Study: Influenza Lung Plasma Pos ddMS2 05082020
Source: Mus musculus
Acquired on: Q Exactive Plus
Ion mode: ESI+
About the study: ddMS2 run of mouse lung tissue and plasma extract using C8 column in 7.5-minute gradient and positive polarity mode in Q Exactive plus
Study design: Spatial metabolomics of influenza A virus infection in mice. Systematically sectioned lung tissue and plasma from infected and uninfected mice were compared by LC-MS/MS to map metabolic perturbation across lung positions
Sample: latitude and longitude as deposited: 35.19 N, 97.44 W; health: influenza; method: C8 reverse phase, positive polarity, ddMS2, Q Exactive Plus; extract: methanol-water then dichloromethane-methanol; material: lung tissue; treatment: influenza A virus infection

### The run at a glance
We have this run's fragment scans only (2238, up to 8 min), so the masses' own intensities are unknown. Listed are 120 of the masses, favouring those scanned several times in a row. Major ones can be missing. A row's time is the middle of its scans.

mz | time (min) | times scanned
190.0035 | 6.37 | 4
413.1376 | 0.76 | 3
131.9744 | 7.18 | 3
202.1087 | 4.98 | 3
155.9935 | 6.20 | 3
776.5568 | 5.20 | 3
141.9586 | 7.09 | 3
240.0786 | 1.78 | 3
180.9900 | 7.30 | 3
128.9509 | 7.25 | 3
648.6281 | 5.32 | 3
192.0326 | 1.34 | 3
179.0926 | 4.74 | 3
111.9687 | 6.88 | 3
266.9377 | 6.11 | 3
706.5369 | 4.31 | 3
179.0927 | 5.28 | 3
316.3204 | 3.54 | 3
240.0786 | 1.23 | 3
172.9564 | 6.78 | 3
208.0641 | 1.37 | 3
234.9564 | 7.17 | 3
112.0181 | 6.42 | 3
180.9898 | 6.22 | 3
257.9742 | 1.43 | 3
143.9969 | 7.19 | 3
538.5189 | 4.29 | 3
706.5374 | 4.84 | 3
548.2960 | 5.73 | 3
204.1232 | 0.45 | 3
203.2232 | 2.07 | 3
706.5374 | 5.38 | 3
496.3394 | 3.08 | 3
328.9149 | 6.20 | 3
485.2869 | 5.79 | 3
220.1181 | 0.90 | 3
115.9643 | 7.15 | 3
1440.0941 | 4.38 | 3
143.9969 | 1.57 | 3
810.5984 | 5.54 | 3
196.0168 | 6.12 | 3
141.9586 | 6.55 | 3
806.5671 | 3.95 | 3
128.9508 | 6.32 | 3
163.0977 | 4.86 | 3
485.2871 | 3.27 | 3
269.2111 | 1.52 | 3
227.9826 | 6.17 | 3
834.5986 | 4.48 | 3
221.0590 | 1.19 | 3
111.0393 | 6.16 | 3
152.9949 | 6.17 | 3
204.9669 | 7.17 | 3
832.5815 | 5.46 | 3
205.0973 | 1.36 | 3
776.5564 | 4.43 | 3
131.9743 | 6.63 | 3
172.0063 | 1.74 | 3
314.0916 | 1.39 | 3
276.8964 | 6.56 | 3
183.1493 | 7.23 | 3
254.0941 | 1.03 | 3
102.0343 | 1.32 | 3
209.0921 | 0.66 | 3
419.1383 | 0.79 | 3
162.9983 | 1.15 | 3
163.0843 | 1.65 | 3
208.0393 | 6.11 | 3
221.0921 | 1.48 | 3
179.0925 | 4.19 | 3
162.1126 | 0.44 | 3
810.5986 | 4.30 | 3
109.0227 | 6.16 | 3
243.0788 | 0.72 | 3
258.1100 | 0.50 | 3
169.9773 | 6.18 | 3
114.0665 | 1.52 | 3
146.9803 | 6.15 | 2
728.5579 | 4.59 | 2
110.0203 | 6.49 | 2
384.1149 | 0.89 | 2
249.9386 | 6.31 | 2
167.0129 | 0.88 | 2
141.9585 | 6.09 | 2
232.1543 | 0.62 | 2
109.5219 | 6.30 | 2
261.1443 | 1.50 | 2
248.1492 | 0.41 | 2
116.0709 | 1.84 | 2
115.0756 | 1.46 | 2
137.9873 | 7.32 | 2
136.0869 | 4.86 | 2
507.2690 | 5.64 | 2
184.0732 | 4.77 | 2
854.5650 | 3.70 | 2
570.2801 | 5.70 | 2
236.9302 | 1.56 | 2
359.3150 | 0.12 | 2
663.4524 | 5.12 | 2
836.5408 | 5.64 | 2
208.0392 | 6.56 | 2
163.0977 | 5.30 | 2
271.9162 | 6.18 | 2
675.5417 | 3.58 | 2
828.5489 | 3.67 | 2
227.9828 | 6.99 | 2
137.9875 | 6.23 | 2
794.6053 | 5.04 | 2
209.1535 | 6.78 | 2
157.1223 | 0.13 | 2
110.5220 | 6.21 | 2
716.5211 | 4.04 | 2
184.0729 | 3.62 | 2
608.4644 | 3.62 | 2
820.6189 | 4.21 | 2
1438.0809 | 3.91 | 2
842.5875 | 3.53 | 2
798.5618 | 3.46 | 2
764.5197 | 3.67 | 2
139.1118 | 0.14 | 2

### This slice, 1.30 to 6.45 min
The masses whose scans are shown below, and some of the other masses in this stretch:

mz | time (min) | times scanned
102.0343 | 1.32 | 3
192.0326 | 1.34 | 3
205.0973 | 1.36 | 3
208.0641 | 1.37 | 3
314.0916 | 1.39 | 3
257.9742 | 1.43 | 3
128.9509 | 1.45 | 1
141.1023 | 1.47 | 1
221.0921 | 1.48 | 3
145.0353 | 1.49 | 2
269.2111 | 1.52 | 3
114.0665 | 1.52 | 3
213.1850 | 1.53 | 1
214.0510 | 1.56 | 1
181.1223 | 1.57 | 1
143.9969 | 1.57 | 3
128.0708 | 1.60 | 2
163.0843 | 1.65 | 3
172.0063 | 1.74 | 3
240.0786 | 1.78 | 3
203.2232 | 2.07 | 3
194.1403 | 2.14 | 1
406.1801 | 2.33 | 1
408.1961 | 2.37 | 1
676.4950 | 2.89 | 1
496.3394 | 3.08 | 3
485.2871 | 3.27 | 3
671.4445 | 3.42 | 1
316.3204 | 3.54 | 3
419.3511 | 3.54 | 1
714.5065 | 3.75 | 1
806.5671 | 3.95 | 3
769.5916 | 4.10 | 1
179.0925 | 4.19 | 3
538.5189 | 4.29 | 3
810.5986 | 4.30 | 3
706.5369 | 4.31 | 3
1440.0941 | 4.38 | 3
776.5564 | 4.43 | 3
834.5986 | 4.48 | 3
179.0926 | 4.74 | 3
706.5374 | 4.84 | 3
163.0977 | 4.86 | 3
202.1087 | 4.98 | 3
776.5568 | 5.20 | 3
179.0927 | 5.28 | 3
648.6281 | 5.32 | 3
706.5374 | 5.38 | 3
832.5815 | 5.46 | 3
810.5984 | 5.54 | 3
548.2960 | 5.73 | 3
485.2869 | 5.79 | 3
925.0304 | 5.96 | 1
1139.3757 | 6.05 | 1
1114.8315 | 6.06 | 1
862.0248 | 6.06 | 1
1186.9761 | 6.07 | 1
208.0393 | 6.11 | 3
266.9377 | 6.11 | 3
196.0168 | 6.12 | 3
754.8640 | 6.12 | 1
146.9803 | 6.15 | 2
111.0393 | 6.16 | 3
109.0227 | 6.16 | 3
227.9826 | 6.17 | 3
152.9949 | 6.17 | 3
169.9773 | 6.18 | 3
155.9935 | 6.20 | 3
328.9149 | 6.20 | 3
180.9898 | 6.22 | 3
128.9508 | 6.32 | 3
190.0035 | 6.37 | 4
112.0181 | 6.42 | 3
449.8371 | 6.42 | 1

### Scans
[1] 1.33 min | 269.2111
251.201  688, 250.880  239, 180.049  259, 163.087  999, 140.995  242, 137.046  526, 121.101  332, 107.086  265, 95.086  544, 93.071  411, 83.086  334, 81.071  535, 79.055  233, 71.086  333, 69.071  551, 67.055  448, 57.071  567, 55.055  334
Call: Composition C16H29O3+; not identified further. Estimated probability 0.97.
Assigned peaks: m/z 121.101 C9H13+ loss of C7H16O3; m/z 107.086 C8H11+ loss of C8H18O3; m/z 95.086 C7H11+ loss of C9H18O3; m/z 93.071 C7H9+ loss of C9H20O3; m/z 83.086 C6H11+ loss of C10H18O3; m/z 81.071 C6H9+ loss of C10H20O3; m/z 79.055 C6H7+ loss of C10H22O3; m/z 71.086 C5H11+ loss of C11H18O3; m/z 69.071 C5H9+; m/z 67.055 C5H7+; m/z 57.071 C4H9+; m/z 55.055 C4H7+

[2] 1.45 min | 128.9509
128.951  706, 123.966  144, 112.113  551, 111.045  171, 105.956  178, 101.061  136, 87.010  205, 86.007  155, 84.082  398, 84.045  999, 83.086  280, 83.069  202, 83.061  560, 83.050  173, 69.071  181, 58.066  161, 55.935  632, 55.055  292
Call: No formula scored well. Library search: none.

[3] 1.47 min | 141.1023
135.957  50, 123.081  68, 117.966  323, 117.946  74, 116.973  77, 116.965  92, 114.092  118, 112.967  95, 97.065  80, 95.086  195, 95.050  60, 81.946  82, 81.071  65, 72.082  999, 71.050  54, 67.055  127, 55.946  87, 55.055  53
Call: C7H13N2O+; most likely C7H12N2O as [M+H]+. No structure assigned. Estimated probability 0.83.
Assigned peaks: m/z 114.092 C6H12NO+ loss of HCN; m/z 97.065 C6H9O+ loss of CH4N2; m/z 95.050 C6H7O+ loss of CH6N2; m/z 81.071 C6H9+ loss of CH4N2O; m/z 72.082 C4H10N+ loss of C3H3NO; m/z 71.050 C4H7O+ loss of C3H6N2; m/z 67.055 C5H7+ loss of C2H6N2O; m/z 55.055 C4H7+ loss of C3H6N2O

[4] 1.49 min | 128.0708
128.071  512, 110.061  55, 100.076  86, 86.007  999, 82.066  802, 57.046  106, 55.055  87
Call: Composition C6H10NO2+; not identified further.

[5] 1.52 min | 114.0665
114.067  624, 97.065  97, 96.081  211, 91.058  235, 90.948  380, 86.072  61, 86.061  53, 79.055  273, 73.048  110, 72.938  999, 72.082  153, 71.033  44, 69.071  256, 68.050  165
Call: Composition C4H8N3O+; not identified further.

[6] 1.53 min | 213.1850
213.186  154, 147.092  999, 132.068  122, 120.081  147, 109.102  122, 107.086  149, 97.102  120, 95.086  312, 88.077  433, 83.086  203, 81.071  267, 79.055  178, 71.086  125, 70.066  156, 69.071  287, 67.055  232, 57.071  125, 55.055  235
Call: Fragments with one fitting formula: 109.102 C8H13+, 97.102 C7H13+, 95.086 C7H11+, 83.086 C6H11+, 81.071 C6H9+, 71.086 C5H11+, 69.071 C5H9+, 67.055 C5H7+, 57.071 C4H9+, 55.055 C4H7+. No formula scored well. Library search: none.

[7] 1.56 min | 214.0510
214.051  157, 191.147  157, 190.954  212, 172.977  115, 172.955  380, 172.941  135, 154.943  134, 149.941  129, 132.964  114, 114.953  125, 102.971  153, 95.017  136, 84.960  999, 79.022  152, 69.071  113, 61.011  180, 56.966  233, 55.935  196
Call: Ion formula probably C7H13NNaO3S+. This ion alone may not settle the call.

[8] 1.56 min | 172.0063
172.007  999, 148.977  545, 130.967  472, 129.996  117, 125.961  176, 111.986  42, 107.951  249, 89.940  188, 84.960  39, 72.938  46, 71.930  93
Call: Likely inorganic or metal-containing ion. Estimated probability 0.80.

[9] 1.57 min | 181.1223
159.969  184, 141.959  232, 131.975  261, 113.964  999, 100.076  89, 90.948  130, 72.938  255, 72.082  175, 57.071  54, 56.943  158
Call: Ion formula probably C11H17O2+. The call may need more than this one scan. Some main peaks are unassigned, so the spectrum may be mixed.

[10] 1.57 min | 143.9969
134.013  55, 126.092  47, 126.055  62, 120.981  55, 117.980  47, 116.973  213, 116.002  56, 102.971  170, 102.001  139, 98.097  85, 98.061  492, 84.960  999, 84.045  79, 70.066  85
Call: Likely calcium adduct ion: CaC4H5N2Na+. This scan alone may not settle the call. Estimated probability 0.78.

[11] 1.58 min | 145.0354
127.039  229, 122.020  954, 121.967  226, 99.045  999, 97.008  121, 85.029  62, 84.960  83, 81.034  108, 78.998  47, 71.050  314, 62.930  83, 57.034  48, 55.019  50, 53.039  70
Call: No formula scored well. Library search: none.

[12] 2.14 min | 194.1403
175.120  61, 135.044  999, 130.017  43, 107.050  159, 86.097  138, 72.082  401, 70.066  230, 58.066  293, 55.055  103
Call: Fragments with one fitting formula: 86.097 C5H12N+, 72.082 C4H10N+, 58.066 C3H8N+. No formula scored well. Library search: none.

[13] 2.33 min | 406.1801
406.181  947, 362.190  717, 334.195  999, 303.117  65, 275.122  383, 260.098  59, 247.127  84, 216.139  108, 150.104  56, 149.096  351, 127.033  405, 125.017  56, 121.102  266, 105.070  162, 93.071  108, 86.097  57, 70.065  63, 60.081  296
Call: Fragments with one fitting formula: 121.102 C9H13+, 105.070 C8H9+, 93.071 C7H9+, 86.097 C5H12N+, 70.065 C4H8N+, 60.081 C3H10N+. Tentative formulas, best first: C20H28N3O4S+, score 0.11. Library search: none.

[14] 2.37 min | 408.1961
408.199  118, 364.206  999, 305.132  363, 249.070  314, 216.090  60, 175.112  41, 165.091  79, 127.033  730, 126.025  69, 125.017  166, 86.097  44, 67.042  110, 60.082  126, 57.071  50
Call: Fragments with one fitting formula: 60.082 C3H10N+, 57.071 C4H9+. No formula scored well. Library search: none.

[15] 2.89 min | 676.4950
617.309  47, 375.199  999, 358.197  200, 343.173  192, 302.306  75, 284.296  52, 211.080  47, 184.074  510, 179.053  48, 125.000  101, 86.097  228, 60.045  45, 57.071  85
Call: Fragments with one fitting formula: 86.097 C5H12N+, 57.071 C4H9+. No formula scored well. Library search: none.

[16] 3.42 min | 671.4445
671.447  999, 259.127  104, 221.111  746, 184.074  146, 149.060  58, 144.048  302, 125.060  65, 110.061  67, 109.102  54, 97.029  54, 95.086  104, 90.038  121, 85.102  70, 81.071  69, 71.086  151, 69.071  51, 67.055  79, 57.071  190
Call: Fragments with one fitting formula: 110.061 C6H8NO+, 109.102 C8H13+, 97.029 C5H5O2+, 95.086 C7H11+, 85.102 C6H13+, 81.071 C6H9+, 71.086 C5H11+, 69.071 C5H9+, 67.055 C5H7+, 57.071 C4H9+. No formula scored well. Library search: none.

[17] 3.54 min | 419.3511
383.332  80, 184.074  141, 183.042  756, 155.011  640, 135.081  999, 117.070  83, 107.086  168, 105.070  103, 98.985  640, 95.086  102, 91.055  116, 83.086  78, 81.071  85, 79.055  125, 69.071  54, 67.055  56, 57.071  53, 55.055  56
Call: Ion formula probably C27H47O3+. Possibly formed in the source. Some main peaks are unassigned, so the spectrum may be mixed.

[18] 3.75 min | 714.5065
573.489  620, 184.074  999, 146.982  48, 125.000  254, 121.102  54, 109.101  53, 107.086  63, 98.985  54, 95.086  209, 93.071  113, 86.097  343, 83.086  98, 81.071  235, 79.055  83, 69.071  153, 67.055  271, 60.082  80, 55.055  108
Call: Ion formula probably C37H74NNaO8P+. This ion alone may not settle the call. Estimated probability 0.80.
Assigned peaks: m/z 573.489 C35H66NaO4+ loss of C2H8NO4P; m/z 146.982 C2H5NaO4P+; m/z 121.102 C9H13+; m/z 109.101 C8H13+; m/z 107.086 C8H11+; m/z 95.086 C7H11+; m/z 93.071 C7H9+; m/z 86.097 C5H12N+; m/z 83.086 C6H11+; m/z 81.071 C6H9+; m/z 79.055 C6H7+; m/z 69.071 C5H9+; m/z 67.055 C5H7+; m/z 60.082 C3H10N+; m/z 55.055 C4H7+

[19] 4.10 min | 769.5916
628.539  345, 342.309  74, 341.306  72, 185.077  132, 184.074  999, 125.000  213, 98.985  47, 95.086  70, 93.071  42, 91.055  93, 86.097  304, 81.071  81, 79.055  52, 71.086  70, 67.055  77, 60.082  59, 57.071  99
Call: Probably PC O-36:4, C44H82NO7P, as [M+H]+. What was isolated is the M+1 isotope of that ion. Estimated probability 0.90.

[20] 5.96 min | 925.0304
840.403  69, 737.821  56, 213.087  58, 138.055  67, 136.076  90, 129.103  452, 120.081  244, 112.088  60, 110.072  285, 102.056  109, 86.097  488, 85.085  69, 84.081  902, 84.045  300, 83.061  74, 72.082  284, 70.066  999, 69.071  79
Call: Fragments with one fitting formula: 120.081 C8H10N+, 110.072 C5H8N3+, 102.056 C4H8NO2+, 86.097 C5H12N+, 84.081 C5H10N+, 84.045 C4H6NO+, 83.061 C4H7N2+, 72.082 C4H10N+, 70.066 C4H8N+, 69.071 C5H9+. No formula scored well. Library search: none.

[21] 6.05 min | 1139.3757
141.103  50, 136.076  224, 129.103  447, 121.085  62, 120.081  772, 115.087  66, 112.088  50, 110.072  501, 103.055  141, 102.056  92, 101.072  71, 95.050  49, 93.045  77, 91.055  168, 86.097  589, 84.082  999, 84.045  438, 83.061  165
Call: Fragments with one fitting formula: 120.081 C8H10N+, 115.087 C5H11N2O+, 110.072 C5H8N3+, 103.055 C8H7+, 102.056 C4H8NO2+, 101.072 C4H9N2O+, 93.045 C5H5N2+, 91.055 C7H7+, 86.097 C5H12N+, 84.082 C5H10N+, 84.045 C4H6NO+, 83.061 C4H7N2+. No formula scored well. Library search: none.

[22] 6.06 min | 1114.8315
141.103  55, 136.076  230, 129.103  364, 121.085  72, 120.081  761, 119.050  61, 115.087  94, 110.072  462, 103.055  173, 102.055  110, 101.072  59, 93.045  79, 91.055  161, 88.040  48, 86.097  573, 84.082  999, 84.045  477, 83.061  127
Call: Fragments with one fitting formula: 120.081 C8H10N+, 115.087 C5H11N2O+, 110.072 C5H8N3+, 103.055 C8H7+, 102.055 C4H8NO2+, 101.072 C4H9N2O+, 93.045 C5H5N2+, 91.055 C7H7+, 86.097 C5H12N+, 84.082 C5H10N+, 84.045 C4H6NO+, 83.061 C4H7N2+. No formula scored well. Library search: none.

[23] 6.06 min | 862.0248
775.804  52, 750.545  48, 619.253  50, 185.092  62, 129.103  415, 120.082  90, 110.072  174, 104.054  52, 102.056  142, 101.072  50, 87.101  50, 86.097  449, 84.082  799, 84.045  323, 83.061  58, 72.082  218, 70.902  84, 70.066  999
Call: Fragments with one fitting formula: 120.082 C8H10N+, 110.072 C5H8N3+, 102.056 C4H8NO2+, 101.072 C4H9N2O+, 86.097 C5H12N+, 84.082 C5H10N+, 84.045 C4H6NO+, 83.061 C4H7N2+, 72.082 C4H10N+, 70.066 C4H8N+. No formula scored well. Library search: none.

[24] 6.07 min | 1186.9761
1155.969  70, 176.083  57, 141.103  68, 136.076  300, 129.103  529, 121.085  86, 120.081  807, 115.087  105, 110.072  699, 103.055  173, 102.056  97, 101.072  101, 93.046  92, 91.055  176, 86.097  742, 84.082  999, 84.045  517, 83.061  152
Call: Fragments with one fitting formula: 141.103 C7H13N2O+, 136.076 C8H10NO+, 120.081 C8H10N+, 115.087 C5H11N2O+, 110.072 C5H8N3+, 103.055 C8H7+, 102.056 C4H8NO2+, 101.072 C4H9N2O+, 93.046 C5H5N2+, 91.055 C7H7+, 86.097 C5H12N+, 84.082 C5H10N+, 84.045 C4H6NO+, 83.061 C4H7N2+. No formula scored well. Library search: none.

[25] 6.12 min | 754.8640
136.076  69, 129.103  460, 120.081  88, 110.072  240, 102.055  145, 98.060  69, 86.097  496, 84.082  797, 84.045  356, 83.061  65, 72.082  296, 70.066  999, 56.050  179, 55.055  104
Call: Fragments with one fitting formula: 120.081 C8H10N+, 110.072 C5H8N3+, 102.055 C4H8NO2+, 86.097 C5H12N+, 84.082 C5H10N+, 84.045 C4H6NO+, 83.061 C4H7N2+, 72.082 C4H10N+, 70.066 C4H8N+, 56.050 C3H6N+, 55.055 C4H7+. No formula scored well. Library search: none.

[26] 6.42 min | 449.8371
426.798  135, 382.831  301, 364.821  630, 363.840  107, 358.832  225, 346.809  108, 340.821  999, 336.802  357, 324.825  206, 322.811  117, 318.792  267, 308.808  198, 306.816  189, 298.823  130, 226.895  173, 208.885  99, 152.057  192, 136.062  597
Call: Likely inorganic or metal-containing ion. Estimated probability 0.65.

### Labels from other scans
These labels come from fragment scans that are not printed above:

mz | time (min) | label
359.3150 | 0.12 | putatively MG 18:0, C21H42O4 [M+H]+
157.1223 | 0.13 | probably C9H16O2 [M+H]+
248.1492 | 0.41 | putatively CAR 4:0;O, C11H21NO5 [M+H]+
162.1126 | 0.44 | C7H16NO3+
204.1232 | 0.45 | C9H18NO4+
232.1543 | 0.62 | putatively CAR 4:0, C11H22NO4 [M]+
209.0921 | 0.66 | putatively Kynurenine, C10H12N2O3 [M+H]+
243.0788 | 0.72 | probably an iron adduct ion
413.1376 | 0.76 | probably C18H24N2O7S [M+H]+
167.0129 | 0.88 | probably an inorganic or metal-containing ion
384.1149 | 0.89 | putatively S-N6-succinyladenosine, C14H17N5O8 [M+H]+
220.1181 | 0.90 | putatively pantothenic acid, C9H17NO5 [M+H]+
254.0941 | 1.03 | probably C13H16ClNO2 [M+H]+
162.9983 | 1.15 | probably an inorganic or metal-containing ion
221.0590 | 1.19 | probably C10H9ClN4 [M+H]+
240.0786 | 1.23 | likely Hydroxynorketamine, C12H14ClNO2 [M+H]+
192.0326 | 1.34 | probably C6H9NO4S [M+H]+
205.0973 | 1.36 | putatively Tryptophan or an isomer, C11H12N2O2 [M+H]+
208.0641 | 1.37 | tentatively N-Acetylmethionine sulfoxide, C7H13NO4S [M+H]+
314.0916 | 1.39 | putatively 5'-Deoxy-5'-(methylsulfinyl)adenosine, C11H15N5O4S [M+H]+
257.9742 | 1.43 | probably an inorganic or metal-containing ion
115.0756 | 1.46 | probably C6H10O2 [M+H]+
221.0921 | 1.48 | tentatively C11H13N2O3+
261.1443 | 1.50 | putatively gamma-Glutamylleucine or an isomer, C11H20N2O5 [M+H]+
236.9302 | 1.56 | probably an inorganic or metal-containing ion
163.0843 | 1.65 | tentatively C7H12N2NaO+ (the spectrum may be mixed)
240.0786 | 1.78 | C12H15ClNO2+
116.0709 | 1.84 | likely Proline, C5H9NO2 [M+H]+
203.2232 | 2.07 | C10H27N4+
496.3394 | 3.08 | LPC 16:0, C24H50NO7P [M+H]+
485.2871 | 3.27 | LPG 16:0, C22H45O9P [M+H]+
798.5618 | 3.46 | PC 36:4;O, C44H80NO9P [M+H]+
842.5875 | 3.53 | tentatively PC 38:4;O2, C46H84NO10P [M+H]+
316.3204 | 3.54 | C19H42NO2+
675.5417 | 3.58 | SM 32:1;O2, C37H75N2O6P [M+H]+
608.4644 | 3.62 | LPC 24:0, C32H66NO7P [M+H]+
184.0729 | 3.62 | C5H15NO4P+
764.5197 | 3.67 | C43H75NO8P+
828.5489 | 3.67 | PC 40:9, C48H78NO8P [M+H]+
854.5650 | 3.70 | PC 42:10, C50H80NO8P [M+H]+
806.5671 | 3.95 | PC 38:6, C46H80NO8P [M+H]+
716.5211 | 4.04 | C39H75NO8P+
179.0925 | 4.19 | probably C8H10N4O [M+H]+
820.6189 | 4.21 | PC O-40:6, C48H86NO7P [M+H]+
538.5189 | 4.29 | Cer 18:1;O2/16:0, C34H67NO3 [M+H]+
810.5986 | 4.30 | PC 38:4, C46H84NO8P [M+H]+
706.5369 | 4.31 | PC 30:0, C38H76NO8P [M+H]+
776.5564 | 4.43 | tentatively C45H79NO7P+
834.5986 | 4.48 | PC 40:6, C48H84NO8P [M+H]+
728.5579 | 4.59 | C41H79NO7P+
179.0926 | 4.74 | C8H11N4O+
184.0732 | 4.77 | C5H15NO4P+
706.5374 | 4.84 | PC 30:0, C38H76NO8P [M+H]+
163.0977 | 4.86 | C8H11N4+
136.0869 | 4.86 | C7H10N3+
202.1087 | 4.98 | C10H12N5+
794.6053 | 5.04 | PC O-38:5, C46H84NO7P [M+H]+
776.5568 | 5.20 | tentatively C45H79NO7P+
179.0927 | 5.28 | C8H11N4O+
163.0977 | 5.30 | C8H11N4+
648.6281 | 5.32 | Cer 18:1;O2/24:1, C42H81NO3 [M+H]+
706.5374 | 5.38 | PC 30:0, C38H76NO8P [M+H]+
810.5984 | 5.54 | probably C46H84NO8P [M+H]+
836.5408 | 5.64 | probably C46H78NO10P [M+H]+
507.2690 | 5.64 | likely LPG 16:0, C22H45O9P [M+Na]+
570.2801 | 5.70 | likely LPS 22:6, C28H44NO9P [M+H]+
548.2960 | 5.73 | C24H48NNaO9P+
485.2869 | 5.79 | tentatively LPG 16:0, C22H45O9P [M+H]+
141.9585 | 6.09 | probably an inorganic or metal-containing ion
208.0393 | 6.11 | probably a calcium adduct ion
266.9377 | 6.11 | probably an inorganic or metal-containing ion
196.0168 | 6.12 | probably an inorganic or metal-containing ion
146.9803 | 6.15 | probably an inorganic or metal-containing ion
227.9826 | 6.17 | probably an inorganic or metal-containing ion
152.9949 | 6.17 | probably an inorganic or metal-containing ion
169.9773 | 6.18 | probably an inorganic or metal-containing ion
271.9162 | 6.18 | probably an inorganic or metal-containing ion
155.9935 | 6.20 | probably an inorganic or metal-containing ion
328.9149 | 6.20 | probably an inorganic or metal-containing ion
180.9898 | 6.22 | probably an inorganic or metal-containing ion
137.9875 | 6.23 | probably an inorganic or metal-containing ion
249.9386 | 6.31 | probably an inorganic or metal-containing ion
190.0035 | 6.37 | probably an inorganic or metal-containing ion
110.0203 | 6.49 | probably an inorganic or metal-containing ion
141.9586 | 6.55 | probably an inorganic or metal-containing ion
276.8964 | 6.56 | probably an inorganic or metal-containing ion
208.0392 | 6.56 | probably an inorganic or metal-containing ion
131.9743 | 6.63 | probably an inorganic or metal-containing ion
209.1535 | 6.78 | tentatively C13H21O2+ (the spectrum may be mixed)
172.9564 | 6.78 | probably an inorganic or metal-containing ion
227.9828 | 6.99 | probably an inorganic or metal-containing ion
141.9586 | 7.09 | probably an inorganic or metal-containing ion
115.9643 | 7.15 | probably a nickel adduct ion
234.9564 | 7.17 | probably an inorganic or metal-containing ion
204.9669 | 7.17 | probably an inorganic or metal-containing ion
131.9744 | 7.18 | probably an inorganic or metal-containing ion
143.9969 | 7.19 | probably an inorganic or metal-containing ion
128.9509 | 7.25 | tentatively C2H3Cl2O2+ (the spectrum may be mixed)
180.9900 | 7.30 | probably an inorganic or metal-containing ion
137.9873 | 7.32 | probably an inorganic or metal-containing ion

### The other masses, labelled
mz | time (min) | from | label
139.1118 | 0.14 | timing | probably [M+H-H2O]+ of the molecule that gives 157.1223 (C9H16O2)
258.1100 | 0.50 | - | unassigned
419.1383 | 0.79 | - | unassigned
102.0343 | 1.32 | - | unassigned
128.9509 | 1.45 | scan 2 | unassigned
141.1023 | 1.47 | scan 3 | probably C7H12N2O [M+H]+
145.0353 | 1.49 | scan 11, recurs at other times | unassigned (perhaps background, or a peak's tail)
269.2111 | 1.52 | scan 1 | C16H29O3+
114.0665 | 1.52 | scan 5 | probably C4H8N3O+
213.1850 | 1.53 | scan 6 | unassigned
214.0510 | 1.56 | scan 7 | tentatively C7H13NNaO3S+
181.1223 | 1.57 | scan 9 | tentatively C11H17O2+ (the spectrum may be mixed)
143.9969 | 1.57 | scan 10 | probably a calcium adduct ion
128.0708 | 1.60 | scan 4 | probably C6H10NO2+
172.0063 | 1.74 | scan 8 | probably an inorganic or metal-containing ion
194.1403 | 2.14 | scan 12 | unassigned
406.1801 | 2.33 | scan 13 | unassigned
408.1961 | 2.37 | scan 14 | unassigned
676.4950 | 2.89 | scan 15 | unassigned
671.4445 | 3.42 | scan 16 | unassigned
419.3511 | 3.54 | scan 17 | tentatively C27H47O3+ (the spectrum may be mixed)
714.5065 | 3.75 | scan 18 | tentatively C37H74NNaO8P+
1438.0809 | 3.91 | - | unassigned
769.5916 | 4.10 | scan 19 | perhaps an isotope peak of C44H83NO7P+
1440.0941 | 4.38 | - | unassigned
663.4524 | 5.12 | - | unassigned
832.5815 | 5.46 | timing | probably [M+Na]+ of the molecule that gives 810.5984 (C46H84NO8P)
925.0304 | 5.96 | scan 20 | unassigned
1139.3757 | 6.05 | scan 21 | unassigned
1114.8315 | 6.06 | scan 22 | unassigned
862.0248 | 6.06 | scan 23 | unassigned
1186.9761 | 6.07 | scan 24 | unassigned
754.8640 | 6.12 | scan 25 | unassigned
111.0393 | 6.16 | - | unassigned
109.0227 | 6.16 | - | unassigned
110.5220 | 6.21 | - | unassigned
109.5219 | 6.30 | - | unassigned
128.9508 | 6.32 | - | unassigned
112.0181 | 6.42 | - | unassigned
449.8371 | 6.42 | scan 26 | probably an inorganic or metal-containing ion
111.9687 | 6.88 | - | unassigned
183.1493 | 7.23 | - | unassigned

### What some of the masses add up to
- At 0.13 min, 2 masses probably come from one molecule, C9H16O2: 157.1223 [M+H]+ and 139.1118 [M+H-H2O]+.
- At 5.54 min, 2 masses probably come from one molecule, C46H84NO8P: 810.5984 [M+H]+ and 832.5815 [M+Na]+.